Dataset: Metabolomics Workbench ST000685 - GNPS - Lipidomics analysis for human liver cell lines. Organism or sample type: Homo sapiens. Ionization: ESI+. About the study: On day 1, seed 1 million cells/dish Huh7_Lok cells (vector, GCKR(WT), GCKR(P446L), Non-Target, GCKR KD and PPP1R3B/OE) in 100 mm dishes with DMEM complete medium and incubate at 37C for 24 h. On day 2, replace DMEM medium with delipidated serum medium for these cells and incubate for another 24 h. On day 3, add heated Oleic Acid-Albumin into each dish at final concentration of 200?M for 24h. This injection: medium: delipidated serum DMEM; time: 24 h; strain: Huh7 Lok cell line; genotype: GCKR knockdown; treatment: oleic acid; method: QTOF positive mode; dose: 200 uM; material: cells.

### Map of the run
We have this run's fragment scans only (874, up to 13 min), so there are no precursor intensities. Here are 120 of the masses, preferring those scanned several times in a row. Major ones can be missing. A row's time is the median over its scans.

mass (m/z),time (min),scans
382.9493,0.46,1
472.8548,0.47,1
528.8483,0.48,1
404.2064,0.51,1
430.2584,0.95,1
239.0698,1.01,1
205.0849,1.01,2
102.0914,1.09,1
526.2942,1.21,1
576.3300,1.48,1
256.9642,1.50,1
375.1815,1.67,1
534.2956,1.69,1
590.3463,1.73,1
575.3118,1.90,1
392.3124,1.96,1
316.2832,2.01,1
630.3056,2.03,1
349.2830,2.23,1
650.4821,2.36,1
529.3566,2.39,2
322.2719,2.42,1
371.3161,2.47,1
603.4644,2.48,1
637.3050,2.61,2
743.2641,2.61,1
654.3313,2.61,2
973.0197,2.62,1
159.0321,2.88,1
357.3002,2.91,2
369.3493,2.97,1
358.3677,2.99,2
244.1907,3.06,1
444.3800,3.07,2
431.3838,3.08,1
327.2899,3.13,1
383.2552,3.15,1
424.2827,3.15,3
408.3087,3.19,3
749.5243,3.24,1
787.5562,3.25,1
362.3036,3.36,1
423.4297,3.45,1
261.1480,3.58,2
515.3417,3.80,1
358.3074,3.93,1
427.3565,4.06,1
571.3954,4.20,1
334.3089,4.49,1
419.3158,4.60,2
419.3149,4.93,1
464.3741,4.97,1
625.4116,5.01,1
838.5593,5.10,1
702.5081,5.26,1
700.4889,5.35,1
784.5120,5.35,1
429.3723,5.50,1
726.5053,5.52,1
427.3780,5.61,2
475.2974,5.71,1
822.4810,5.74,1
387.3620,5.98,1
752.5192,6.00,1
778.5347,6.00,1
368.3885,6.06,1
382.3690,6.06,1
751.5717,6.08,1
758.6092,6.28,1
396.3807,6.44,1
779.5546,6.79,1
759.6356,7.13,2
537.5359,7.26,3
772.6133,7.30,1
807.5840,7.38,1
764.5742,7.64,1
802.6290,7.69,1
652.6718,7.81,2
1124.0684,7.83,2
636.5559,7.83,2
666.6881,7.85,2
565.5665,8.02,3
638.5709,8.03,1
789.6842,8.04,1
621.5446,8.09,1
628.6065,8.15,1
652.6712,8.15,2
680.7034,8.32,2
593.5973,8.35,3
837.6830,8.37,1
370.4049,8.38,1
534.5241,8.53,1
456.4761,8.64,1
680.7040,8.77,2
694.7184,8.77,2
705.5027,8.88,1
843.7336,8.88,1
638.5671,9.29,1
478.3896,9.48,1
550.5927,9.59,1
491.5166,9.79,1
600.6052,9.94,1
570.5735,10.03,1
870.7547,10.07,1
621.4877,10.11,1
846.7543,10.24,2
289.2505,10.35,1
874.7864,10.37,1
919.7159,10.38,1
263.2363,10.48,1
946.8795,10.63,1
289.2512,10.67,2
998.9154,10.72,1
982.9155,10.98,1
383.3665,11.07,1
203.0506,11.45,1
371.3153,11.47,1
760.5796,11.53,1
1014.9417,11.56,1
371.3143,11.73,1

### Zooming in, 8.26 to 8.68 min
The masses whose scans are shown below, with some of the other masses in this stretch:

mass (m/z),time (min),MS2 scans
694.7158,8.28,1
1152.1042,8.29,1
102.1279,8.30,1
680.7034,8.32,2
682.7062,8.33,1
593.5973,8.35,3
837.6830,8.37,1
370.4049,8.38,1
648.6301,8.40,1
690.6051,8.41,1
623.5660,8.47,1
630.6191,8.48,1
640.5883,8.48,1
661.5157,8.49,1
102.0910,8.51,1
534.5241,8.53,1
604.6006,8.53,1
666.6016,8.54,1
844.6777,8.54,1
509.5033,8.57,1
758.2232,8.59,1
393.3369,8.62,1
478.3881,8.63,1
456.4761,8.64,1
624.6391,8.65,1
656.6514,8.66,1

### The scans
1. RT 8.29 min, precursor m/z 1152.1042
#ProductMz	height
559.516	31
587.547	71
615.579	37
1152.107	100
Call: Best ion formula, uncertain: C72H144N4NaO4+. This ion alone may not settle the call. Much of the strong signal is not assigned to this ion.

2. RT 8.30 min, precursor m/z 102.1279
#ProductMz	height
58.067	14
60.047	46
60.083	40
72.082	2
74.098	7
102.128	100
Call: Best ion formula, uncertain: C6H16N+.

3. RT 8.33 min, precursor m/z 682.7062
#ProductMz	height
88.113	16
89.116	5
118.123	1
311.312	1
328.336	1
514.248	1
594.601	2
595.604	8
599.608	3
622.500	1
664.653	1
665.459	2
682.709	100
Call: Fragments with one fitting formula: 118.123 C6H16NO+, 88.113 C5H14N+. Formula: undetermined. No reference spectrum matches.

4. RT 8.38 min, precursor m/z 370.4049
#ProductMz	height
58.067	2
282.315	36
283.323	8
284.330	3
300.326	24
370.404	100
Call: The ion is C24H52NO+. (p = 0.99). Likely class: Organonitrogen compounds.
Fragment ions: 370.404 precursor | 300.326 C19H42NO+ (loss of C5H10) | 284.330 C19H42N+ (loss of C5H10O) | 282.315 C19H40N+ (loss of C5H12O)

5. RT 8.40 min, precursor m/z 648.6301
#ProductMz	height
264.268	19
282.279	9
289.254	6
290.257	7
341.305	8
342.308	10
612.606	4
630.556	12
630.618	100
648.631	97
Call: A weak lead: Cer 42:2;O2, C42H81NO3, [M+H]+. (p = 0.53).
Fragment ions: 648.631 precursor | 630.618 C42H80NO2+ (loss of H2O) | 612.606 C42H78NO+ (loss of 2 H2O) | 341.305 C21H41O3+ | 289.254 C20H33O+ | 282.279 C18H36NO+ | 264.268 C18H34N+

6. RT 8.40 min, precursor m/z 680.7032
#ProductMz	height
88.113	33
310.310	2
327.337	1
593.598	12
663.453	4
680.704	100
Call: Fragments with one fitting formula: 88.113 C5H14N+. Tentative formulas, best first: C48H90N+, score 0.34; C43H90N3O2+, score 0.11. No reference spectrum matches.

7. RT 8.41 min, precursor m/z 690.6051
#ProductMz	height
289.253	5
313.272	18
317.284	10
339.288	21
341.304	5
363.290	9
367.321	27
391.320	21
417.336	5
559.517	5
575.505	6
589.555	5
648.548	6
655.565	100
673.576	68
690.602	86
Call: DG 40:4, C43H76O5, [M+NH4]+; diacylglycerol by its class-specific fragments. Only the total of carbons and double bonds is known.
Fragment ions: 690.602 precursor | 673.576 C43H77O5+ (loss of NH3) | 655.565 C43H75O4+ (loss of H2O + NH3) | 589.555 C39H73O3+ (loss of C4H7NO2) | 417.336 C27H45O3+ | 391.320 C25H43O3+ | 367.321 C23H43O3+ | 363.290 C23H39O3+ | 341.304 C21H41O3+ | 339.288 C21H39O3+ | 317.284 C22H37O+ | 313.272 C19H37O3+ | 289.253 C20H33O+

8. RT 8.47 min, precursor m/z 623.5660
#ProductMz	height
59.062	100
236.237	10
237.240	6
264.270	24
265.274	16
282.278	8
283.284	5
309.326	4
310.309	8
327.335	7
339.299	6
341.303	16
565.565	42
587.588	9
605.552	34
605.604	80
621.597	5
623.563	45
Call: Best ion formula, uncertain: C39H75O5+. A better scan would help confirm this.

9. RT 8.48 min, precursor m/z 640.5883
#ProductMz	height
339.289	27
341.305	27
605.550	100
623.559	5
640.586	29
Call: [M+NH4]+ of DG 18:0_18:1, C39H74O5 (rule-based lipid annotation).
Fragment ions: 640.586 precursor | 623.559 C39H75O5+ (loss of NH3) | 605.550 C39H73O4+ (loss of H2O + NH3) | 341.305 C21H41O3+ | 339.289 C21H39O3+

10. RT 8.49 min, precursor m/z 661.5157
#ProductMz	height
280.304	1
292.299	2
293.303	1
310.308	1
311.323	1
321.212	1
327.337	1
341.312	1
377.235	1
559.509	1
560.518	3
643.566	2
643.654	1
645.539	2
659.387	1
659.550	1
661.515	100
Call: Elutes with scan 9, and the two masses fit one molecule, C39H74O5, as [M+NH4]+ there and [M+K]+ here. The ion is then C39H74KO5+.

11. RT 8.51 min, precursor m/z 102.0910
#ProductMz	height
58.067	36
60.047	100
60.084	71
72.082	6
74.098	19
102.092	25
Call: Best ion formula, uncertain: C5H12NO+.

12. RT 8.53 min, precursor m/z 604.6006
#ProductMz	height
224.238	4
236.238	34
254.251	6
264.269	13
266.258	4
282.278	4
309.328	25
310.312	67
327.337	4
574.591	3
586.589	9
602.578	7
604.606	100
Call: Ion C40H78NO2+, likely [M+H-H2O]+ of C40H79NO3; structure open. (p = 0.85).
Fragment ions: 604.606 precursor | 586.589 C40H76NO+ (loss of H2O) | 574.591 C39H76NO+ (loss of CH2O) | 310.312 C20H40NO+ | 282.278 C18H36NO+ | 264.269 C18H34N+ | 236.238 C16H30N+ | 224.238 C15H30N+

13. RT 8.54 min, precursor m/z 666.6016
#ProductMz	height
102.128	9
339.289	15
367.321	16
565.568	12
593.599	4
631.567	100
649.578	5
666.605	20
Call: Ion C41H80NO5+, likely [M+NH4]+ of C41H76O5; structure open. (p = 0.97).
Fragment ions: 666.605 precursor | 649.578 C41H77O5+ (loss of NH3) | 631.567 C41H75O4+ (loss of H2O + NH3) | 367.321 C23H43O3+ | 339.289 C21H39O3+

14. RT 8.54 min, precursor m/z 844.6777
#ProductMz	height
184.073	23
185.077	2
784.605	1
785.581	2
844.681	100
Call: [M+H]+ of PC 40:1, C48H94NO8P (rule-based lipid annotation). Sum composition; the individual chains are not resolved.
Fragment ions: 844.681 precursor | 184.073 C5H15NO4P+

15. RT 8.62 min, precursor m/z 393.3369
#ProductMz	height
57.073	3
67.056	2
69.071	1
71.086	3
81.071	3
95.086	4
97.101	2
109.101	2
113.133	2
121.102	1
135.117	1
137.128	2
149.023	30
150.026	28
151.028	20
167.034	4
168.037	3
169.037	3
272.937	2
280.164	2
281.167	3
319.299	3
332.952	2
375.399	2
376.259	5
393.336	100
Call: Fragments with one fitting formula: 113.133 C8H17+, 109.101 C8H13+, 97.101 C7H13+, 95.086 C7H11+, 71.086 C5H11+. Formula: undetermined. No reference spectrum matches.

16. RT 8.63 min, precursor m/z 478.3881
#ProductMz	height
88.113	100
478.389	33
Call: Best ion formula, uncertain: C29H52NO4+. (p = 0.72). Likely class: Steroids and steroid derivatives.
Fragment ions: 478.389 precursor | 88.113 C5H14N+

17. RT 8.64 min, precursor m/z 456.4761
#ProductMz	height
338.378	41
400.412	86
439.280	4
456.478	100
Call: The ion is C29H62NO2+. (p = 0.97).
Fragment ions: 456.478 precursor | 400.412 C25H54NO2+ (loss of C4H8) | 338.378 C23H48N+ (loss of C6H14O2)

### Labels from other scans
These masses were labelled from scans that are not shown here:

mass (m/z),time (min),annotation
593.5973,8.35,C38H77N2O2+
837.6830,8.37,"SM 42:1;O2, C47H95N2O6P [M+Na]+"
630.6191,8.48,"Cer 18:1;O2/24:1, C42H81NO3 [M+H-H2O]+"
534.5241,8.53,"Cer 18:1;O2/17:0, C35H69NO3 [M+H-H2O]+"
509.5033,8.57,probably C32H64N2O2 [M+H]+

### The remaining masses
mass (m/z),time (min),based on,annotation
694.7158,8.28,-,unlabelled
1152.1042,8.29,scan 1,tentatively C72H144N4NaO4+ (the spectrum may be mixed)
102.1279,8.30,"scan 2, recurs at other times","tentatively C6H16N+ (perhaps background, or a peak's tail)"
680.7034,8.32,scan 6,unlabelled
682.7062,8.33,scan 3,unlabelled
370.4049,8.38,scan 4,C24H52NO+
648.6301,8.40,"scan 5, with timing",probably [M+H]+ of the molecule that gives 630.6191 (Cer 18:1;O2/24:1)
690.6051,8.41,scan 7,"DG 40:4, C43H76O5 [M+NH4]+"
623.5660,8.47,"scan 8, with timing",probably [M+H]+ of the molecule that gives 640.5883 (DG 18:0_18:1)
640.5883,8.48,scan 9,"DG 18:0_18:1, C39H74O5 [M+NH4]+"
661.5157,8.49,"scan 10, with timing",probably [M+K]+ of the molecule that gives 640.5883 (DG 18:0_18:1)
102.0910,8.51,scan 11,tentatively C5H12NO+
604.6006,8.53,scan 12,probably C40H79NO3 [M+H-H2O]+
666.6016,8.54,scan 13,probably C41H76O5 [M+NH4]+
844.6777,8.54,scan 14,"PC 40:1, C48H94NO8P [M+H]+"
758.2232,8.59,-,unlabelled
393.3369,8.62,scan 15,unlabelled
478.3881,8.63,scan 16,tentatively C29H52NO4+
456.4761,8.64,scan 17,C29H62NO2+
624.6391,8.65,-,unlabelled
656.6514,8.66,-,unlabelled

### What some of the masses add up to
- At 8.48 min, 2 masses probably come from one molecule, Cer 18:1;O2/24:1 (C42H81NO3): 630.6191 [M+H-H2O]+ and 648.6301 [M+H]+.
- At 8.48 min, 3 masses probably come from one molecule, DG 18:0_18:1 (C39H74O5): 640.5883 [M+NH4]+, 623.5660 [M+H]+ and 661.5157 [M+K]+.